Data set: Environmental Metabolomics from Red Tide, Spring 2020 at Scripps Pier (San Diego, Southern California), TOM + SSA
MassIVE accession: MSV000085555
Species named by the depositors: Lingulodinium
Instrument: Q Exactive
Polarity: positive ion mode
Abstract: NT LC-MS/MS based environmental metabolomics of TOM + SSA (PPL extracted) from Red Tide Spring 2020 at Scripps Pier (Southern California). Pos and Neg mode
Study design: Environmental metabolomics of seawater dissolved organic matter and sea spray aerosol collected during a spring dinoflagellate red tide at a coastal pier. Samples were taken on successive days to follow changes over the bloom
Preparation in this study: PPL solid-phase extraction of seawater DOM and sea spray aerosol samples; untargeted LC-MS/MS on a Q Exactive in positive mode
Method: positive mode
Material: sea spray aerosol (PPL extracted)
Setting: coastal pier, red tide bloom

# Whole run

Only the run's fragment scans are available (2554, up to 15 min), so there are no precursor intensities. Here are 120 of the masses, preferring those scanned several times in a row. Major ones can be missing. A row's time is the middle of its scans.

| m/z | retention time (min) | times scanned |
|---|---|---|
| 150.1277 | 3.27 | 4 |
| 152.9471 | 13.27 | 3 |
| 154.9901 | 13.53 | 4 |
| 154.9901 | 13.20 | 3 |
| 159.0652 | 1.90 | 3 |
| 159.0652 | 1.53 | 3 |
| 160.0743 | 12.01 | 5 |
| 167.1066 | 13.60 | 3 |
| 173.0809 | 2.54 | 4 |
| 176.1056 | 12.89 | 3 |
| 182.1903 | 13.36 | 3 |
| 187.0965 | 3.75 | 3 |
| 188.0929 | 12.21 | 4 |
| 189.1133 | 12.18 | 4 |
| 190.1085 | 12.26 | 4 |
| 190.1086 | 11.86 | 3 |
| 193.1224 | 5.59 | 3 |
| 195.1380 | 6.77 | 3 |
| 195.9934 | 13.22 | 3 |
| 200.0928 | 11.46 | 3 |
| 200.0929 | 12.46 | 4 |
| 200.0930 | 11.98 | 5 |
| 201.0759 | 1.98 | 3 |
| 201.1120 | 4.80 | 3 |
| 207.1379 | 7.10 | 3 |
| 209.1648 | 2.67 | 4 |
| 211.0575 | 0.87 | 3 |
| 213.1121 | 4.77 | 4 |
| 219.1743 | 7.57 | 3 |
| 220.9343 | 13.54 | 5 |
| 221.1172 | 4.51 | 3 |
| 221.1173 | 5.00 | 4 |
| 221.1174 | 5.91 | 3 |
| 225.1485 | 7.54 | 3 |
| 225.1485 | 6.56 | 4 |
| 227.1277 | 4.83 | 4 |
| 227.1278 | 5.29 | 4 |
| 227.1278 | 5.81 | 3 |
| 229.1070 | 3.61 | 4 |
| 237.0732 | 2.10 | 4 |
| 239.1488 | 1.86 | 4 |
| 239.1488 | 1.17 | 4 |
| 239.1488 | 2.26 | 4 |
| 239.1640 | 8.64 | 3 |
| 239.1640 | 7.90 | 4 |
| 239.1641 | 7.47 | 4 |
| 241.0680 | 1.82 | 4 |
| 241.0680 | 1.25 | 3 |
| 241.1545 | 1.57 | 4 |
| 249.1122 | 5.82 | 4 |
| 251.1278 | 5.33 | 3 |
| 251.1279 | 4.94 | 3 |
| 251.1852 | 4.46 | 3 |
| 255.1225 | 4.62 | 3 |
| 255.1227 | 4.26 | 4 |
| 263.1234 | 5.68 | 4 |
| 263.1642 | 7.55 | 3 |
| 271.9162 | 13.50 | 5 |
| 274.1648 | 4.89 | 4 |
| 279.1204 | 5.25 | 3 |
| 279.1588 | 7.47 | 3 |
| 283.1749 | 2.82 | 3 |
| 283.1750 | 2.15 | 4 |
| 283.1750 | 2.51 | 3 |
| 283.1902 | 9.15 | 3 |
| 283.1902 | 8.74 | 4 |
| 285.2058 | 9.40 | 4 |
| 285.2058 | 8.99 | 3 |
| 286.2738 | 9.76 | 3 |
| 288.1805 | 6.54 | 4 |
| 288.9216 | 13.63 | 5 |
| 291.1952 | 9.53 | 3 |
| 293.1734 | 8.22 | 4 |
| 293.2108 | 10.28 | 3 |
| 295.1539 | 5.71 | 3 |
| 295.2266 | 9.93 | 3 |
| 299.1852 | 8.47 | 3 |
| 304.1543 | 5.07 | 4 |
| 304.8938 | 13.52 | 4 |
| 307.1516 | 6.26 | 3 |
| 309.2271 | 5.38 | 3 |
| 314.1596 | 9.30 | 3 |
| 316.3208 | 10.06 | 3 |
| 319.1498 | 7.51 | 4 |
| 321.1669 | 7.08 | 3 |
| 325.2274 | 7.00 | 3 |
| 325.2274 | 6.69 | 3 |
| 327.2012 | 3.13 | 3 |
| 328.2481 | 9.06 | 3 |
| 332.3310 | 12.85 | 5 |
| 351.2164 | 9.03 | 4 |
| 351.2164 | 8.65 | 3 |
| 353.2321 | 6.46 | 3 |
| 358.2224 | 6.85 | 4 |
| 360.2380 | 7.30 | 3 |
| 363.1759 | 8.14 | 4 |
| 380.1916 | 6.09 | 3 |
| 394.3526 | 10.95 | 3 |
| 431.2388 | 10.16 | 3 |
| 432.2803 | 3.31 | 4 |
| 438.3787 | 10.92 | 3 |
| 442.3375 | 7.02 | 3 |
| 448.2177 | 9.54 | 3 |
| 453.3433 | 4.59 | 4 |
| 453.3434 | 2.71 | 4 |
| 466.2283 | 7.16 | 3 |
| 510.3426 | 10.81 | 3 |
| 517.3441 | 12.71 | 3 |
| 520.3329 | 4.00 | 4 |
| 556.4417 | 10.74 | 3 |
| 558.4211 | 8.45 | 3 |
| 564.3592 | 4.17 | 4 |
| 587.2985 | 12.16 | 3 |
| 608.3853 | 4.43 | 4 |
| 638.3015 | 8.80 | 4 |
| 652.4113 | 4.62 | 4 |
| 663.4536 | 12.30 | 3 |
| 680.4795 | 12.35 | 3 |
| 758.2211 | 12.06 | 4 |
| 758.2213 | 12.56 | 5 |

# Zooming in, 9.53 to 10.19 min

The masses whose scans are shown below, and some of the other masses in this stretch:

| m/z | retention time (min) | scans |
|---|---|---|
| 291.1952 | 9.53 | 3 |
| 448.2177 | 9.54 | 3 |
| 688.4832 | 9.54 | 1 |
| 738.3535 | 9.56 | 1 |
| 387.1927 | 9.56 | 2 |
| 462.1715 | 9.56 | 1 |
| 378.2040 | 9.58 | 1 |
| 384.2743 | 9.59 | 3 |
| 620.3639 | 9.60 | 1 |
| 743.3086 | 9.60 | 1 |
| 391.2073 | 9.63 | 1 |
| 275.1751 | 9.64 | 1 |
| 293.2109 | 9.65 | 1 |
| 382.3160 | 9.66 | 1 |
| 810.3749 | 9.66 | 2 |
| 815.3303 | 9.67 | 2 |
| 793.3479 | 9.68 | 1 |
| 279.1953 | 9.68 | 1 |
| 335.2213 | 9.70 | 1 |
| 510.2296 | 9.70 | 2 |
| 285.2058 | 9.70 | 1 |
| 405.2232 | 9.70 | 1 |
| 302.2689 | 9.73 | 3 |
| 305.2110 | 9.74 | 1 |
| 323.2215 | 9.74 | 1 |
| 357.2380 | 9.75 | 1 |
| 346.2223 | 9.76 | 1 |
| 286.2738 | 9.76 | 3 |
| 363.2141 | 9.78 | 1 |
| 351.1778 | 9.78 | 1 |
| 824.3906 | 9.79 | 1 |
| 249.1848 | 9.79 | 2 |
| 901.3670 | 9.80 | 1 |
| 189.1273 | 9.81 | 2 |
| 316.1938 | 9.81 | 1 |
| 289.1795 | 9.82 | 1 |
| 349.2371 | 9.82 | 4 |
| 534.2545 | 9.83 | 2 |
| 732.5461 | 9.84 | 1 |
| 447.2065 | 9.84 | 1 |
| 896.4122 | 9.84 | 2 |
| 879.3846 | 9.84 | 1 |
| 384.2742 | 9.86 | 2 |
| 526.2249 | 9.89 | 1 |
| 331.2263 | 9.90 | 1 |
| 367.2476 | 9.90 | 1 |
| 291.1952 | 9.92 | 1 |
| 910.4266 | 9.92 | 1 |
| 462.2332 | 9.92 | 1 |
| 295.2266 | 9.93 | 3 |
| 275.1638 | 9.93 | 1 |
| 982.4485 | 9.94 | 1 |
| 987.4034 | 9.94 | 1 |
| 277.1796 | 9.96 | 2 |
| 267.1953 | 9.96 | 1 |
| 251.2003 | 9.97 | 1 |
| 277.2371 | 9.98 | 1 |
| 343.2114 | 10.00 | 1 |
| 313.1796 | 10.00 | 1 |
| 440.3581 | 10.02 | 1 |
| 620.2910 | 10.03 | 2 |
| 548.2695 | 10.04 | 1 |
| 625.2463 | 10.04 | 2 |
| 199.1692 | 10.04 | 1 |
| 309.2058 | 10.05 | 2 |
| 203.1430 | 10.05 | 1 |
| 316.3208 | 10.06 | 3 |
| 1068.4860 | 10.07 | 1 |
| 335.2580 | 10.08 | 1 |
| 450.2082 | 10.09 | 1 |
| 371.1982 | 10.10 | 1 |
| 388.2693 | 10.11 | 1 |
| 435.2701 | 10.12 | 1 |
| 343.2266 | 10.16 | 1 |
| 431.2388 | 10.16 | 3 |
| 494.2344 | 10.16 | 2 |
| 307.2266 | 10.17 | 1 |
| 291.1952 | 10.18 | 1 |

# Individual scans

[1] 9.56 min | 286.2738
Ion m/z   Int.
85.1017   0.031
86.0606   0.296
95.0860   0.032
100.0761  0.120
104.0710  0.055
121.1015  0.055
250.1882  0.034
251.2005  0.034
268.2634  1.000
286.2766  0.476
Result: Composition C17H36NO2+; not identified further. Estimated probability 1.00.
Peak formulas, by exact mass:
- 286.2766 C17H36NO2+ precursor
- 268.2634 C17H34NO+
- 104.0710 C4H10NO2+
- 100.0761 C5H10NO+
- 86.0606 C4H8NO+

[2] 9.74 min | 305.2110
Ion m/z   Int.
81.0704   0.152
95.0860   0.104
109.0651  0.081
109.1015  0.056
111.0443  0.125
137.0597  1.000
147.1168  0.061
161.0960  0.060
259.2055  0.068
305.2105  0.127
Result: Composition C19H29O3+; not identified further. Estimated probability 0.98.
Peak formulas, by exact mass:
- 305.2105 C19H29O3+ precursor
- 259.2055 C18H27O+
- 161.0960 C11H13O+
- 147.1168 C11H15+
- 137.0597 C8H9O2+
- 111.0443 C6H7O2+
- 109.1015 C8H13+
- 109.0651 C7H9O+
- 95.0860 C7H11+
- 81.0704 C6H9+

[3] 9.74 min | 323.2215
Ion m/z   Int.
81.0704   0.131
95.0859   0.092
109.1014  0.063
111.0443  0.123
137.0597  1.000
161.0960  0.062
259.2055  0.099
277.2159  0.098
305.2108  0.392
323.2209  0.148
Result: Level 3: related to the [M+H]+ ion of 5-(1,2,4a,5-tetramethyl-7-oxo-3,4,8,8a-tetrahydro-2H-naphthalen-1-yl)-3-methylpentanoic acid, CC1=CC(=O)CC2C1(C)CCC(C)C2(C)CCC(C)CC(=O)O, with +O -CH2 (+1.9793 Da). 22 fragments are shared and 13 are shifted. Formula C19H30O4, [M+H]+. The link is tentative.
Peak formulas, by exact mass:
- 323.2209 C19H31O4+ precursor
- 305.2108 C19H29O3+
- 259.2055 C18H27O+
- 161.0960 C11H13O+
- 137.0597 C8H9O2+
- 111.0443 C6H7O2+
- 109.1014 C8H13+
- 95.0859 C7H11+
- 81.0704 C6H9+

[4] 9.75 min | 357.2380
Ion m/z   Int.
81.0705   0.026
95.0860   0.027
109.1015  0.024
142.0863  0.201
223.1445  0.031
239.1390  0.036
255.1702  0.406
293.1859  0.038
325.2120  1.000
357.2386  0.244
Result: C18H33N2O5+; most likely C18H32N2O5 as [M+H]+. No structure assigned. Estimated probability 0.72.
Peak formulas, by exact mass:
- 357.2386 C18H33N2O5+ precursor
- 325.2120 C17H29N2O4+
- 255.1702 C13H23N2O3+
- 142.0863 C7H12NO2+

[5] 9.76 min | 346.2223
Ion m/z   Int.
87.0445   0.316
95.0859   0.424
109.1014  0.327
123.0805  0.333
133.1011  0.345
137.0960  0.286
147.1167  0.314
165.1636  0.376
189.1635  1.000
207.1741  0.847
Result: Composition C17H32NO6+; not identified further. Estimated probability 0.97.
Peak formulas, by exact mass:
- 207.1741 C14H23O+
- 189.1635 C14H21+
- 165.1636 C12H21+
- 147.1167 C11H15+
- 137.0960 C9H13O+
- 109.1014 C8H13+
- 95.0859 C7H11+
- 87.0445 C4H7O2+

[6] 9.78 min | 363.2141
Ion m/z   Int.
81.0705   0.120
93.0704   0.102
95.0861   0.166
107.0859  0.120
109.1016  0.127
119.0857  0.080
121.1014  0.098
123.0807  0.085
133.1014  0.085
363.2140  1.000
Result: Composition C19H32NaO5+; not identified further. This ion alone may not settle the call. Estimated probability 0.97.
Peak formulas, by exact mass:
- 363.2140 C19H32NaO5+ precursor
- 119.0857 C9H11+
- 109.1016 C8H13+
- 107.0859 C8H11+
- 95.0861 C7H11+
- 93.0704 C7H9+
- 81.0705 C6H9+

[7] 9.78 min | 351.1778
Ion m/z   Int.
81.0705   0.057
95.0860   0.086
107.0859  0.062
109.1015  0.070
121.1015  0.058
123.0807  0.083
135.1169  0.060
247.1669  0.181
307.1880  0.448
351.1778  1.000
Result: C17H28NaO6+; most likely C17H28O6 as [M+Na]+. No structure assigned. Estimated probability 0.99.
Peak formulas, by exact mass:
- 351.1778 C17H28NaO6+ precursor
- 307.1880 C16H28NaO4+
- 247.1669 C14H24NaO2+
- 135.1169 C10H15+
- 109.1015 C8H13+
- 107.0859 C8H11+
- 95.0860 C7H11+
- 81.0705 C6H9+

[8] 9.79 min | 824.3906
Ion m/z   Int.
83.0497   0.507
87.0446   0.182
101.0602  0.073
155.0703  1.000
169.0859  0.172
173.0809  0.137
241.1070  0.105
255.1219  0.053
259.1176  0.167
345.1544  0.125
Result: C37H62NO19+; most likely C37H58O19 as [M+NH4]+. No structure assigned. Estimated probability 0.81.
Chance of each structure for C37H58O19 [M+NH4]+:
- 0.11 COC(=O)CC(C)OC(=O)CC(C)OC(=O)CC(C)OC(=O)CC(C)OC(=O)CC(C)OC(=O)CC(C)OC(=O)CC(C)OC(=O)CC(C)OC(=O)CC(C)O (in silico)
- 0.89 none of these
Peak formulas, by exact mass:
- 345.1544 C16H25O8+
- 259.1176 C12H19O6+
- 241.1070 C12H17O5+
- 173.0809 C8H13O4+
- 169.0859 C9H13O3+
- 155.0703 C8H11O3+
- 101.0602 C5H9O2+
- 87.0446 C4H7O2+
- 83.0497 C5H7O+

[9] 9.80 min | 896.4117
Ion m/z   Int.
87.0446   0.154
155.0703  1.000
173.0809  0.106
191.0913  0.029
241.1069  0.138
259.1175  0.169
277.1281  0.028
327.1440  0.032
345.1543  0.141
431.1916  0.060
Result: Likely CC(O)CC(=O)OC(C)CC(=O)OC(C)CC(=O)OC(C)CC(=O)OC(C)CC(=O)OC(C)CC(=O)OC(C)CC(=O)OC(C)CC(=O)OC(C)CC(=O)OC(C)CC(=O)O (C40H62O21, [M+NH4]+). Estimated probability 0.71. Class: Carboxylic acids and derivatives.
Chance of each structure for C40H62O21 [M+NH4]+:
- 0.71 CC(O)CC(=O)OC(C)CC(=O)OC(C)CC(=O)OC(C)CC(=O)OC(C)CC(=O)OC(C)CC(=O)OC(C)CC(=O)OC(C)CC(=O)OC(C)CC(=O)OC(C)CC(=O)O
- 0.29 none of these
Peak formulas, by exact mass:
- 431.1916 C20H31O10+
- 345.1543 C16H25O8+
- 259.1175 C12H19O6+
- 241.1069 C12H17O5+
- 173.0809 C8H13O4+
- 155.0703 C8H11O3+
- 87.0446 C4H7O2+

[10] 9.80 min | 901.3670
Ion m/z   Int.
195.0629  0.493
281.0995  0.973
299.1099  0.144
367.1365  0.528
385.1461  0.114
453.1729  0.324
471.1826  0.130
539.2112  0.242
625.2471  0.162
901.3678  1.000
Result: Elutes with scan 9, and the two masses fit one molecule, C40H62O21, as [M+NH4]+ there and [M+Na]+ here. Likely CC(O)CC(=O)OC(C)CC(=O)OC(C)CC(=O)OC(C)CC(=O)OC(C)CC(=O)OC(C)CC(=O)OC(C)CC(=O)OC(C)CC(=O)OC(C)CC(=O)OC(C)CC(=O)O (C40H62O21, [M+Na]+). Estimated probability 0.75. Class: Carboxylic acids and derivatives.
Chance of each structure for C40H62O21 [M+Na]+:
- 0.75 CC(O)CC(=O)OC(C)CC(=O)OC(C)CC(=O)OC(C)CC(=O)OC(C)CC(=O)OC(C)CC(=O)OC(C)CC(=O)OC(C)CC(=O)OC(C)CC(=O)OC(C)CC(=O)O
- 0.25 none of these
Peak formulas, by exact mass:
- 901.3678 C40H62NaO21+ precursor
- 625.2471 C28H42NaO14+
- 471.1826 C29H27O6+
- 453.1729 C20H30NaO10+
- 385.1461 C16H26NaO9+
- 367.1365 C16H24NaO8+
- 299.1099 C12H20NaO7+
- 281.0995 C12H18NaO6+
- 195.0629 C8H12NaO4+

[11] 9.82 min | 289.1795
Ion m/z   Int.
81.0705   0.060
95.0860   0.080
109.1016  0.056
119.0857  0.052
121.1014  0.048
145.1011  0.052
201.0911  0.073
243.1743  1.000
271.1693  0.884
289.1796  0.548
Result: C18H25O3+; most likely C18H24O3 as [M+H]+. No structure assigned. Estimated probability 0.92.
Peak formulas, by exact mass:
- 289.1796 C18H25O3+ precursor
- 271.1693 C18H23O2+
- 243.1743 C17H23O+
- 201.0911 C13H13O2+
- 145.1011 C11H13+
- 119.0857 C9H11+
- 109.1016 C8H13+
- 95.0860 C7H11+
- 81.0705 C6H9+

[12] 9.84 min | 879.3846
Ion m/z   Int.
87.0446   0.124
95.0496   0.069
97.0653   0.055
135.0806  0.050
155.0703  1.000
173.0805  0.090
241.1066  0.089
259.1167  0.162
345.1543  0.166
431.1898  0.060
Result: Elutes with scan 9, and together they fit one molecule, C40H62O21, as [M+NH4]+ there and [M+H]+ here. [M+H]+ of C40H62O21; best candidate, uncertain: CC(O)CC(=O)OC(C)CC(=O)OC(C)CC(=O)OC(C)CC(=O)OC(C)CC(=O)OC(C)CC(=O)OC(C)CC(=O)OC(C)CC(=O)OC(C)CC(=O)OC(C)CC(=O)O. Estimated probability 0.57. Class: Carboxylic acids and derivatives.
Chance of each structure for C40H62O21 [M+H]+:
- 0.57 CC(O)CC(=O)OC(C)CC(=O)OC(C)CC(=O)OC(C)CC(=O)OC(C)CC(=O)OC(C)CC(=O)OC(C)CC(=O)OC(C)CC(=O)OC(C)CC(=O)OC(C)CC(=O)O
- 0.43 none of these
Peak formulas, by exact mass:
- 345.1543 C16H25O8+
- 241.1066 C12H17O5+
- 173.0805 C8H13O4+
- 155.0703 C8H11O3+
- 97.0653 C6H9O+
- 95.0496 C6H7O+
- 87.0446 C4H7O2+

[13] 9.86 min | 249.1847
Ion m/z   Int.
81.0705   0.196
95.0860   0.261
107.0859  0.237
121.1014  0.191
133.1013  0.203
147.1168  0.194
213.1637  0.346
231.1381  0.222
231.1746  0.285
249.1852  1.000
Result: Composition C16H25O2+; not identified further. Estimated probability 1.00.
Peak formulas, by exact mass:
- 249.1852 C16H25O2+ precursor
- 231.1746 C16H23O+
- 213.1637 C16H21+
- 147.1168 C11H15+
- 107.0859 C8H11+
- 95.0860 C7H11+
- 81.0705 C6H9+

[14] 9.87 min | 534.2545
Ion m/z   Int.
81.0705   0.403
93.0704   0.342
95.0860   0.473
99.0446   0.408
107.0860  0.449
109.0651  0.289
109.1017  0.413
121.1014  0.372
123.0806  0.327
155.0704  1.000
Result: Composition C24H40NO12+; not identified further. Estimated probability 0.97.
Peak formulas, by exact mass:
- 155.0704 C8H11O3+
- 109.1017 C8H13+
- 109.0651 C7H9O+
- 107.0860 C8H11+
- 99.0446 C5H7O2+
- 95.0860 C7H11+
- 93.0704 C7H9+
- 81.0705 C6H9+

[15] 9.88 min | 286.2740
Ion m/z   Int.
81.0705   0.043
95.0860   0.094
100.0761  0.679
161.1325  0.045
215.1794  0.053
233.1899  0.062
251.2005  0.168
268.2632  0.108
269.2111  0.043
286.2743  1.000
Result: C17H36NO2+; most likely C17H35NO2 as [M+H]+. No structure assigned. Estimated probability 0.78.
Peak formulas, by exact mass:
- 286.2743 C17H36NO2+ precursor
- 268.2632 C17H34NO+
- 100.0761 C5H10NO+
- 95.0860 C7H11+
- 81.0705 C6H9+

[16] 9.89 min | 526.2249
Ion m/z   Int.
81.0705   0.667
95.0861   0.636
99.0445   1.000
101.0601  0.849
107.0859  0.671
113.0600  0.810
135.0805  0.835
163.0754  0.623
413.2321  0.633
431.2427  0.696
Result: Candidate ion formulas, none certain: C29H36NO6S+ 0.58. Top candidate: [M+H]+ of C29H35NO6S. Under C29H36NO6S+: fragment formulas: 413.2321 C25H33O5+, 163.0754 C10H11O2+, 113.0600 C6H9O2+, 107.0859 C8H11+, 101.0601 C5H9O2+, 99.0445 C5H7O2+, 95.0861 C7H11+, 81.0705 C6H9+.

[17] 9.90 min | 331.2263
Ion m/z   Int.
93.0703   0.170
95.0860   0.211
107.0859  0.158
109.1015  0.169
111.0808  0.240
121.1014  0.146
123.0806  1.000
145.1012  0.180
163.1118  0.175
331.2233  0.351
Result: Composition C21H31O3+; not identified further. Estimated probability 1.00.
Peak formulas, by exact mass:
- 163.1118 C11H15O+
- 145.1012 C11H13+
- 111.0808 C7H11O+
- 109.1015 C8H13+
- 107.0859 C8H11+
- 95.0860 C7H11+
- 93.0703 C7H9+

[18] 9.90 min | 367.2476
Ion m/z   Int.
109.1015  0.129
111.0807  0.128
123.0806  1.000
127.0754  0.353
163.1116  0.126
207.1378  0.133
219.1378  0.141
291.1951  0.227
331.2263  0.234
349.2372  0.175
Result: Composition C21H35O5+; not identified further. Estimated probability 1.00.
Peak formulas, by exact mass:
- 349.2372 C21H33O4+
- 331.2263 C21H31O3+
- 291.1951 C18H27O3+
- 219.1378 C14H19O2+
- 207.1378 C13H19O2+
- 163.1116 C11H15O+
- 127.0754 C7H11O2+
- 111.0807 C7H11O+
- 109.1015 C8H13+

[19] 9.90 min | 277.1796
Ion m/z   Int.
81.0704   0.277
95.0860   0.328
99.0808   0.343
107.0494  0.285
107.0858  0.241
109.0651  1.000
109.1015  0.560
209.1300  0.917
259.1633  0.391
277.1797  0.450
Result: Composition C17H25O3+; not identified further. Estimated probability 1.00.
Peak formulas, by exact mass:
- 277.1797 C17H25O3+ precursor
- 109.1015 C8H13+
- 109.0651 C7H9O+
- 107.0858 C8H11+
- 107.0494 C7H7O+
- 99.0808 C6H11O+
- 95.0860 C7H11+
- 81.0704 C6H9+

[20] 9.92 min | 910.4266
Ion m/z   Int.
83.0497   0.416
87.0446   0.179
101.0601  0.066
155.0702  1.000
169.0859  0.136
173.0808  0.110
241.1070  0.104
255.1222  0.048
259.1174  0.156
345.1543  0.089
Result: Tentative composition C41H68NO21+. Estimated probability 0.53.
Peak formulas, by exact mass:
- 345.1543 C16H25O8+
- 259.1174 C12H19O6+
- 255.1222 C13H19O5+
- 241.1070 C12H17O5+
- 173.0808 C8H13O4+
- 169.0859 C9H13O3+
- 155.0702 C8H11O3+
- 101.0601 C5H9O2+
- 87.0446 C4H7O2+
- 83.0497 C5H7O+

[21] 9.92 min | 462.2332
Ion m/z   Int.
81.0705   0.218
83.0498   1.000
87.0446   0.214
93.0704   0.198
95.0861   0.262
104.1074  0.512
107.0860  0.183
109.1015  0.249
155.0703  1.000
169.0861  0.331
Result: Tentative composition C21H36NO10+. Estimated probability 0.77.
Peak formulas, by exact mass:
- 169.0861 C9H13O3+
- 155.0703 C8H11O3+
- 109.1015 C8H13+
- 107.0860 C8H11+
- 95.0861 C7H11+
- 93.0704 C7H9+
- 87.0446 C4H7O2+
- 83.0498 C5H7O+
- 81.0705 C6H9+

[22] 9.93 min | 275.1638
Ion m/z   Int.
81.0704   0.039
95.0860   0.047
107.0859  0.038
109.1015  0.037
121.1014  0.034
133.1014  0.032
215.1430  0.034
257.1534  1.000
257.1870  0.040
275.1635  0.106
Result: Composition C17H23O3+; not identified further. Estimated probability 0.99.
Peak formulas, by exact mass:
- 275.1635 C17H23O3+ precursor
- 257.1534 C17H21O2+
- 95.0860 C7H11+

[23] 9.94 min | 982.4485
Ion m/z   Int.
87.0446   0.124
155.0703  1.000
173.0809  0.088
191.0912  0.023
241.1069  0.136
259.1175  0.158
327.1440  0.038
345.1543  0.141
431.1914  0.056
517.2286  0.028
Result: C44H72NO23+; most likely C44H68O23 as [M+NH4]+. No structure assigned. Estimated probability 0.87.
Chance of each structure for C44H68O23 [M+NH4]+:
- 0.20 CC(O)CC(=O)OC(C)CC(=O)OC(C)CC(=O)OC(C)CC(=O)OC(C)CC(=O)OC(C)CC(=O)OC(C)CC(=O)OC(C)CC(=O)OC(C)CC(=O)OC(C)CC(=O)OC(C)CC(=O)O (in silico)
- 0.80 none of these
Peak formulas, by exact mass:
- 431.1914 C20H31O10+
- 345.1543 C16H25O8+
- 259.1175 C12H19O6+
- 241.1069 C12H17O5+
- 173.0809 C8H13O4+
- 155.0703 C8H11O3+
- 87.0446 C4H7O2+

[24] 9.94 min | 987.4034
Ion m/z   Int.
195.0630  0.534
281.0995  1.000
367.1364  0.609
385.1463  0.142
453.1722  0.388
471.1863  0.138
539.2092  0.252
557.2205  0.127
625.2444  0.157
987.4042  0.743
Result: Elutes with scan 23, and the two masses fit one molecule, C44H68O23, as [M+NH4]+ there and [M+Na]+ here. The ion is then C44H68NaO23+.
Chance of each structure for C44H68O23 [M+Na]+:
- 0.22 CC(O)CC(=O)OC(C)CC(=O)OC(C)CC(=O)OC(C)CC(=O)OC(C)CC(=O)OC(C)CC(=O)OC(C)CC(=O)OC(C)CC(=O)OC(C)CC(=O)OC(C)CC(=O)OC(C)CC(=O)O (in silico)
- 0.78 none of these
Peak formulas, by exact mass:
- 987.4042 C44H68NaO23+ precursor
- 557.2205 C24H38NaO13+
- 385.1463 C16H26NaO9+
- 367.1364 C16H24NaO8+
- 281.0995 C12H18NaO6+
- 195.0630 C8H12NaO4+

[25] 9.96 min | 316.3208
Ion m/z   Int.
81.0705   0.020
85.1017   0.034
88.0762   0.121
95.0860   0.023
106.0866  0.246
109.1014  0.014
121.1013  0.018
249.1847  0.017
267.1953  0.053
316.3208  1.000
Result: Composition C19H42NO2+; not identified further. Estimated probability 1.00. Class: Fatty Acyls.
Peak formulas, by exact mass:
- 316.3208 C19H42NO2+ precursor
- 109.1014 C8H13+
- 95.0860 C7H11+
- 85.1017 C6H13+
- 81.0705 C6H9+

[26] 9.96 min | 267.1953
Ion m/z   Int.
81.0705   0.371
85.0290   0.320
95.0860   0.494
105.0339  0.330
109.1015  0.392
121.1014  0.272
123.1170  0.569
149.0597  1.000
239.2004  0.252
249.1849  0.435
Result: Composition C16H27O3+; not identified further. Estimated probability 1.00.
Peak formulas, by exact mass:
- 249.1849 C16H25O2+
- 239.2004 C15H27O2+
- 123.1170 C9H15+
- 109.1015 C8H13+
- 105.0339 C7H5O+
- 95.0860 C7H11+
- 85.0290 C4H5O2+
- 81.0705 C6H9+

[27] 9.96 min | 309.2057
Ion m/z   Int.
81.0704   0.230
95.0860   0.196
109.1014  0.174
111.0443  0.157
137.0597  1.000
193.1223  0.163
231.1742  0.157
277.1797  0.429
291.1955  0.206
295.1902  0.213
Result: Composition C18H29O4+; not identified further. Estimated probability 0.98.
Peak formulas, by exact mass:
- 295.1902 C17H27O4+
- 291.1955 C18H27O3+
- 277.1797 C17H25O3+
- 231.1742 C16H23O+
- 193.1223 C12H17O2+
- 137.0597 C8H9O2+
- 111.0443 C6H7O2+
- 109.1014 C8H13+
- 95.0860 C7H11+
- 81.0704 C6H9+

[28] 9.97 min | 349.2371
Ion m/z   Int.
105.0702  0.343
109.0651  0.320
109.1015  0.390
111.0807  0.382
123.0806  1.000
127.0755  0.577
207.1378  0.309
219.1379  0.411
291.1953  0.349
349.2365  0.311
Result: Composition C21H33O4+; not identified further. Estimated probability 1.00.
Peak formulas, by exact mass:
- 349.2365 C21H33O4+ precursor
- 291.1953 C18H27O3+
- 219.1379 C14H19O2+
- 207.1378 C13H19O2+
- 127.0755 C7H11O2+
- 111.0807 C7H11O+
- 109.1015 C8H13+
- 109.0651 C7H9O+
- 105.0702 C8H9+

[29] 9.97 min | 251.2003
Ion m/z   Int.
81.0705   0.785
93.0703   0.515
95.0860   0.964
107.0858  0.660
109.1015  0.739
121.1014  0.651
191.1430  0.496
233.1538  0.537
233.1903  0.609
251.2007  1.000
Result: Composition C16H27O2+; not identified further. Estimated probability 1.00.
Peak formulas, by exact mass:
- 251.2007 C16H27O2+ precursor
- 233.1903 C16H25O+
- 191.1430 C13H19O+
- 109.1015 C8H13+
- 107.0858 C8H11+
- 95.0860 C7H11+
- 93.0703 C7H9+
- 81.0705 C6H9+

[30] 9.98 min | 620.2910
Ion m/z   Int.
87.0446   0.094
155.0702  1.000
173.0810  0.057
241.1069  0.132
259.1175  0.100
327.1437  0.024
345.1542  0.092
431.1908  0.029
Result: C28H46NO14+; most likely C28H42O14 as [M+NH4]+. No structure assigned. Estimated probability 0.76.
Chance of each structure for C28H42O14 [M+NH4]+:
- 0.46 CC1CC(=O)OC(C)CC(=O)OC(C)CC(=O)OC(C)CC(=O)OC(C)CC(=O)OC(C)CC(=O)OC(C)CC(=O)O1
- 0.13 CCC1OC(=O)C(CC)OC(=O)C(CC)OC(=O)C(CC)OC(=O)C(CC)OC(=O)C(CC)OC(=O)C(CC)OC1=O
- 0.41 none of these
Peak formulas, by exact mass:
- 345.1542 C16H25O8+
- 259.1175 C12H19O6+
- 241.1069 C12H17O5+
- 173.0810 C8H13O4+
- 155.0702 C8H11O3+
- 87.0446 C4H7O2+

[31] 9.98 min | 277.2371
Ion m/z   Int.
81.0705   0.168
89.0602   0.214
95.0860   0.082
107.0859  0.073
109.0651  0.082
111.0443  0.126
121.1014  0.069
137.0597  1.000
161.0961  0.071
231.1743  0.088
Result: C15H33O4+; most likely C15H32O4 as [M+H]+. No structure assigned.

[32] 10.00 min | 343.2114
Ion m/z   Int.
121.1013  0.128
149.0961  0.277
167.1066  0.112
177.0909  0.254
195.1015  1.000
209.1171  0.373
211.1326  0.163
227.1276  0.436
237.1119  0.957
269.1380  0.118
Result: C18H31O6+; most likely C18H30O6 as [M+H]+. No structure assigned. Estimated probability 0.92.
Peak formulas, by exact mass:
- 269.1380 C14H21O5+
- 227.1276 C12H19O4+
- 211.1326 C12H19O3+
- 209.1171 C12H17O3+
- 195.1015 C11H15O3+
- 177.0909 C11H13O2+
- 167.1066 C10H15O2+

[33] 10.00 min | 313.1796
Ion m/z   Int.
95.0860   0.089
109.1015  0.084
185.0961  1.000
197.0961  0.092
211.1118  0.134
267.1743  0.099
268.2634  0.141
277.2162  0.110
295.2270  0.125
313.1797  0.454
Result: Composition C20H25O3+; not identified further. Estimated probability 1.00.
Peak formulas, by exact mass:
- 313.1797 C20H25O3+ precursor
- 267.1743 C19H23O+
- 211.1118 C15H15O+
- 197.0961 C14H13O+
- 185.0961 C13H13O+
- 109.1015 C8H13+
- 95.0860 C7H11+

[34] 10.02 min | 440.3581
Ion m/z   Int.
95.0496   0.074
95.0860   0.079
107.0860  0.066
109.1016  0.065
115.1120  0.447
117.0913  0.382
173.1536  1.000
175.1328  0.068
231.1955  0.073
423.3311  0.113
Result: C22H50NO7+; most likely C22H46O7 as [M+NH4]+. No structure assigned. Estimated probability 0.98. Class: Organooxygen compounds.
Chance of each structure for C22H46O7 [M+NH4]+:
- 0.24 CCCCOCC(C)OCC(C)OCC(C)OCC(C)OCC(C)OCC(C)O
- 0.07 CCCCOC(C)COC(C)COC(C)COC(C)COC(C)COC(C)CO
- 0.69 none of these
Peak formulas, by exact mass:
- 423.3311 C22H47O7+
- 231.1955 C13H27O3+
- 175.1328 C9H19O3+
- 173.1536 C10H21O2+
- 117.0913 C6H13O2+
- 115.1120 C7H15O+
- 109.1016 C8H13+
- 107.0860 C8H11+
- 95.0860 C7H11+
- 95.0496 C6H7O+

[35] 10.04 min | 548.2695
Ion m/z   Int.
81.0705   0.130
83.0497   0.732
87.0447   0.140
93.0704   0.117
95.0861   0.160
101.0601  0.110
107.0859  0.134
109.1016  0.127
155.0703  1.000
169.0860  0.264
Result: Candidate ion formulas, none certain: C25H42NO12+ 0.89. Top candidate: [M+NH4]+ of C25H38O12. Under C25H42NO12+: peaks explained: 169.0860 C9H13O3+, 155.0703 C8H11O3+, 109.1016 C8H13+, 107.0859 C8H11+, 101.0601 C5H9O2+, 95.0861 C7H11+, 93.0704 C7H9+, 87.0447 C4H7O2+, 83.0497 C5H7O+, 81.0705 C6H9+.

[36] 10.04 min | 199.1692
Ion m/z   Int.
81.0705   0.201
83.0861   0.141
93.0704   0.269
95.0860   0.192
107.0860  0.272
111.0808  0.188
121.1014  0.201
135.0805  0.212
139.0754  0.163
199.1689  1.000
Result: Composition C12H23O2+; not identified further. Estimated probability 1.00.
Peak formulas, by exact mass:
- 199.1689 C12H23O2+ precursor
- 111.0808 C7H11O+
- 107.0860 C8H11+
- 95.0860 C7H11+
- 93.0704 C7H9+
- 83.0861 C6H11+
- 81.0705 C6H9+

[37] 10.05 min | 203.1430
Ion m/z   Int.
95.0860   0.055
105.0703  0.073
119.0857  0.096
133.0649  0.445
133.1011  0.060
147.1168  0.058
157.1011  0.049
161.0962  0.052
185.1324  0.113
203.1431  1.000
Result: Composition C14H19O+; not identified further. Estimated probability 1.00.
Peak formulas, by exact mass:
- 203.1431 C14H19O+ precursor
- 185.1324 C14H17+
- 161.0962 C11H13O+
- 157.1011 C12H13+
- 147.1168 C11H15+
- 133.0649 C9H9O+
- 119.0857 C9H11+
- 105.0703 C8H9+
- 95.0860 C7H11+

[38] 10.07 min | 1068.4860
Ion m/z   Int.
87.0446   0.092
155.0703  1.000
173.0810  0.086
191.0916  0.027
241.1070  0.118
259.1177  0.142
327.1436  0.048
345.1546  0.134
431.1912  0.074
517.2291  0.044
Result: C48H78NO25+; most likely C48H74O25 as [M+NH4]+. No structure assigned. Estimated probability 0.90. Class: Carboxylic acids and derivatives.
Chance of each structure for C48H74O25 [M+NH4]+:
- 0.21 CC(O)CC(=O)OC(C)CC(=O)OC(C)CC(=O)OC(C)CC(=O)OC(C)CC(=O)OC(C)CC(=O)OC(C)CC(=O)OC(C)CC(=O)OC(C)CC(=O)OC(C)CC(=O)OC(C)CC(=O)OC(C)CC(=O)O (in silico)
- 0.79 none of these
Peak formulas, by exact mass:
- 517.2291 C24H37O12+
- 431.1912 C20H31O10+
- 345.1546 C16H25O8+
- 327.1436 C16H23O7+
- 259.1177 C12H19O6+
- 241.1070 C12H17O5+
- 173.0810 C8H13O4+
- 155.0703 C8H11O3+
- 87.0446 C4H7O2+

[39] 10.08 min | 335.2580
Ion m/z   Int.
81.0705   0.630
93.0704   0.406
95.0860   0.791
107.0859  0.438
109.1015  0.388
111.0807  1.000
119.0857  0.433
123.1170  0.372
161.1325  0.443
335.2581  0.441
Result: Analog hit: Androstane-3,17-diol | CC12CCC3C(CCC4CC(O)CCC43C)C1CCC2O | [M+H]+ | delta +42.0106 | +C2H2O. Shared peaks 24, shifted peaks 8. Formula C21H34O3, [M+H]+. Treat the relationship as a lead only.
Peak formulas, by exact mass:
- 335.2581 C21H35O3+ precursor
- 161.1325 C12H17+
- 123.1170 C9H15+
- 119.0857 C9H11+
- 111.0807 C7H11O+
- 109.1015 C8H13+
- 107.0859 C8H11+
- 95.0860 C7H11+
- 93.0704 C7H9+
- 81.0705 C6H9+

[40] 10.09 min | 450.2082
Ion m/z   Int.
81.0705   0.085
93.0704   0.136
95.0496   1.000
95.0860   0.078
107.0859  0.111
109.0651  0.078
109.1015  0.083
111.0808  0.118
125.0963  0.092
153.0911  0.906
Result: Small ions: 125.0963 C8H13O+, 111.0808 C7H11O+, 109.1015 C8H13+, 109.0651 C7H9O+, 107.0859 C8H11+, 95.0860 C7H11+, 95.0496 C6H7O+, 93.0704 C7H9+, 81.0705 C6H9+.

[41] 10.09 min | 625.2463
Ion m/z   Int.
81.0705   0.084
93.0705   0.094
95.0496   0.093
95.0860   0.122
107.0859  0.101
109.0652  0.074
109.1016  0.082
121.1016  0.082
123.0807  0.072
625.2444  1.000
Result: Comes out with scan 30, and the two masses fit one molecule, C28H42O14, as [M+NH4]+ there and [M+Na]+ here. Tentatively CC1CC(=O)OC(C)CC(=O)OC(C)CC(=O)OC(C)CC(=O)OC(C)CC(=O)OC(C)CC(=O)OC(C)CC(=O)O1 or a related isomer (C28H42O14, [M+Na]+). This ion alone may not settle the call. Estimated probability 0.50.
Peak formulas, by exact mass:
- 625.2444 C28H42NaO14+ precursor
- 109.1016 C8H13+
- 109.0652 C7H9O+
- 107.0859 C8H11+
- 95.0860 C7H11+
- 95.0496 C6H7O+
- 93.0705 C7H9+
- 81.0705 C6H9+

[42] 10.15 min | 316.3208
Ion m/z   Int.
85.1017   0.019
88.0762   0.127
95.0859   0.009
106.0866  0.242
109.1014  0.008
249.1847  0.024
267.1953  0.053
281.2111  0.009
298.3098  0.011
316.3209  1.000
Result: Composition C19H42NO2+; not identified further. Estimated probability 1.00. Class: Fatty Acyls.
Peak formulas, by exact mass:
- 316.3209 C19H42NO2+ precursor
- 85.1017 C6H13+

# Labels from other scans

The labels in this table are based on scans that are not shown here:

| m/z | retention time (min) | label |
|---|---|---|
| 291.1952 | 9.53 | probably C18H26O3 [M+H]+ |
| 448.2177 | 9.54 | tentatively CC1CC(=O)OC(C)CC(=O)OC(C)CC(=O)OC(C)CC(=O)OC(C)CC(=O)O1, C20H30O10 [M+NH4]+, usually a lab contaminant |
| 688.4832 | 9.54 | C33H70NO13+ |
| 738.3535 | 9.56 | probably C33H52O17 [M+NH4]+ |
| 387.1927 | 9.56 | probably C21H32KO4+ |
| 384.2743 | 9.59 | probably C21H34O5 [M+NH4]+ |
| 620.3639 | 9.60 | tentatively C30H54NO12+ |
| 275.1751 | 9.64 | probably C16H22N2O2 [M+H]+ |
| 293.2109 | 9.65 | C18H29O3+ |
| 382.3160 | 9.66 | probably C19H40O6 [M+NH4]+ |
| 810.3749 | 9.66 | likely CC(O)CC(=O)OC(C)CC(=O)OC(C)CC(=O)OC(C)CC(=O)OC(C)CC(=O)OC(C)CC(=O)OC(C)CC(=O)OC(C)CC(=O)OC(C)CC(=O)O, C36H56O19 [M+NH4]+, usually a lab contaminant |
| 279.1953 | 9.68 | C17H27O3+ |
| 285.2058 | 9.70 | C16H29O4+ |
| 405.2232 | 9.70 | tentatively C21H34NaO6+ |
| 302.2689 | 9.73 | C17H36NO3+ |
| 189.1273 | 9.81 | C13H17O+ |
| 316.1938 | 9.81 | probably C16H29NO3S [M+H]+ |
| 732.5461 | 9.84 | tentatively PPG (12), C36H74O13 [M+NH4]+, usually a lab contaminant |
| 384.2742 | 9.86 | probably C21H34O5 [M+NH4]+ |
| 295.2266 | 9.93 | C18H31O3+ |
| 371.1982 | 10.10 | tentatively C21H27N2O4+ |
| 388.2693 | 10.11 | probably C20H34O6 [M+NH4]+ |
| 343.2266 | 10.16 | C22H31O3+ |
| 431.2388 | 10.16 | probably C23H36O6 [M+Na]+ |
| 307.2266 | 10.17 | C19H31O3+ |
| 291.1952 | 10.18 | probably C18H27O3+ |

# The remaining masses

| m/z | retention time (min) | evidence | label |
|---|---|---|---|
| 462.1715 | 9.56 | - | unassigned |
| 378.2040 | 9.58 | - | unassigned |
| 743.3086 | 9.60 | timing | probably [M+Na]+ of the molecule that gives 738.3535 (C33H52O17) |
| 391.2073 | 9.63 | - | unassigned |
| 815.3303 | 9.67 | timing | probably [M+Na]+ of the molecule that gives 810.3749 (C36H56O19), usually a lab contaminant |
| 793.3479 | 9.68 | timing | probably [M+H]+ of the molecule that gives 810.3749 (C36H56O19), usually a lab contaminant |
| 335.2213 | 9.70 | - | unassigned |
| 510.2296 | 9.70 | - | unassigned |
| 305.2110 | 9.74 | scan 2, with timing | probably [M+H-H2O]+ of the molecule that gives 323.2215 (C19H30O4) |
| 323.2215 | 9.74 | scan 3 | probably C19H30O4 [M+H]+ |
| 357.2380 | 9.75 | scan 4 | probably C18H32N2O5 [M+H]+ |
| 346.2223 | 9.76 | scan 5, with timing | probably [M+NH4]+ of the molecule that gives 351.1778 (C17H28O6) |
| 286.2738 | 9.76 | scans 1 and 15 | probably C17H35NO2 [M+H]+ |
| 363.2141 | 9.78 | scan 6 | probably C19H32NaO5+ |
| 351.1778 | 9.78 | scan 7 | probably C17H28O6 [M+Na]+ |
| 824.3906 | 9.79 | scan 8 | probably C37H58O19 [M+NH4]+ |
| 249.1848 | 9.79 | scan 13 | C16H25O2+ |
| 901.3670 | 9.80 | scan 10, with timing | probably [M+Na]+ of the molecule that gives 896.4122 (C40H62O21) |
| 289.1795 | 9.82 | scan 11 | probably C18H24O3 [M+H]+ |
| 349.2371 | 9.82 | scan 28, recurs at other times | C21H33O4+ (perhaps background, or a peak's tail) |
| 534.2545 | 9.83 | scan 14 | C24H40NO12+ |
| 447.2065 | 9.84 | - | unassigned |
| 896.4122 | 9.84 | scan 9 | likely CC(O)CC(=O)OC(C)CC(=O)OC(C)CC(=O)OC(C)CC(=O)OC(C)CC(=O)OC(C)CC(=O)OC(C)CC(=O)OC(C)CC(=O)OC(C)CC(=O)OC(C)CC(=O)O, C40H62O21 [M+NH4]+ |
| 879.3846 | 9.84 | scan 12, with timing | probably [M+H]+ of the molecule that gives 896.4122 (C40H62O21) |
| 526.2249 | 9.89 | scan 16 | unassigned |
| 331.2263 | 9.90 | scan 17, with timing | probably [M+H-2H2O]+ of the molecule that gives 384.2742 (C21H34O5) |
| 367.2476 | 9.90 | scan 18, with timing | probably [M+H]+ of the molecule that gives 384.2742 (C21H34O5) |
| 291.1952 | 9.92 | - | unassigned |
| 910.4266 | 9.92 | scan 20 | tentatively C41H68NO21+ |
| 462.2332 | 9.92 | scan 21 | tentatively C21H36NO10+ |
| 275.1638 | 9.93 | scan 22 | C17H23O3+ |
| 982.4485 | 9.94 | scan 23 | probably C44H68O23 [M+NH4]+ |
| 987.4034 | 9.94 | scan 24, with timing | probably [M+Na]+ of the molecule that gives 982.4485 (C44H68O23) |
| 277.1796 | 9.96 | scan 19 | C17H25O3+ |
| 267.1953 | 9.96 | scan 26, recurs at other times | C16H27O3+ (perhaps background, or a peak's tail) |
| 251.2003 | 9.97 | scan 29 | C16H27O2+ |
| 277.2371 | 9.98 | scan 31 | probably C15H32O4 [M+H]+ |
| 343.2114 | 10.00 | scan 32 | probably C18H30O6 [M+H]+ |
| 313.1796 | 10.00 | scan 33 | C20H25O3+ |
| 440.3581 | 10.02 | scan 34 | probably C22H46O7 [M+NH4]+ |
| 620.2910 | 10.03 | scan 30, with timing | probably [M+NH4]+ of the molecule that gives 625.2463 (C28H42O14), usually a lab contaminant |
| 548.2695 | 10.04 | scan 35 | unassigned |
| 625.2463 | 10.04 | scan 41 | tentatively CC1CC(=O)OC(C)CC(=O)OC(C)CC(=O)OC(C)CC(=O)OC(C)CC(=O)OC(C)CC(=O)OC(C)CC(=O)O1 or an isomer, C28H42O14 [M+Na]+, usually a lab contaminant |
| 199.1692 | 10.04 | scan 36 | C12H23O2+ |
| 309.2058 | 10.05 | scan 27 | C18H29O4+ |
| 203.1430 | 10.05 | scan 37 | C14H19O+ |
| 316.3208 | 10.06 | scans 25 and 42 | C19H42NO2+ |
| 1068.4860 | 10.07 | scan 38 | probably C48H74O25 [M+NH4]+ |
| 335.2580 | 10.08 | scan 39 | probably C21H34O3 [M+H]+ |
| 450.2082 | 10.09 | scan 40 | unassigned |
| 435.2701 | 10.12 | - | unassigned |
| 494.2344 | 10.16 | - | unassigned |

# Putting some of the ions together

- At 9.56 min, 2 masses probably come from one molecule, C33H52O17: 738.3535 [M+NH4]+ and 743.3086 [M+Na]+.
- At 9.66 min, 3 masses probably come from one molecule, likely CC(O)CC(=O)OC(C)CC(=O)OC(C)CC(=O)OC(C)CC(=O)OC(C)CC(=O)OC(C)CC(=O)OC(C)CC(=O)OC(C)CC(=O)OC(C)CC(=O)O (C36H56O19), usually a lab contaminant: 810.3749 [M+NH4]+, 793.3479 [M+H]+ and 815.3303 [M+Na]+.
- At 9.74 min, 2 masses probably come from one molecule, C19H30O4: 323.2215 [M+H]+ and 305.2110 [M+H-H2O]+.
- At 9.78 min, 2 masses probably come from one molecule, C17H28O6: 351.1778 [M+Na]+ and 346.2223 [M+NH4]+.
- At 9.84 min, 3 masses probably come from one molecule, likely CC(O)CC(=O)OC(C)CC(=O)OC(C)CC(=O)OC(C)CC(=O)OC(C)CC(=O)OC(C)CC(=O)OC(C)CC(=O)OC(C)CC(=O)OC(C)CC(=O)OC(C)CC(=O)O (C40H62O21): 896.4122 [M+NH4]+, 879.3846 [M+H]+ and 901.3670 [M+Na]+.
- At 9.86 min, 3 masses probably come from one molecule, C21H34O5: 384.2742 [M+NH4]+, 367.2476 [M+H]+ and 331.2263 [M+H-2H2O]+.
- At 9.94 min, 2 masses probably come from one molecule, C44H68O23: 982.4485 [M+NH4]+ and 987.4034 [M+Na]+.
- At 10.04 min, 2 masses probably come from one molecule, tentatively CC1CC(=O)OC(C)CC(=O)OC(C)CC(=O)OC(C)CC(=O)OC(C)CC(=O)OC(C)CC(=O)OC(C)CC(=O)O1 or an isomer (C28H42O14), usually a lab contaminant: 625.2463 [M+Na]+ and 620.2910 [M+NH4]+.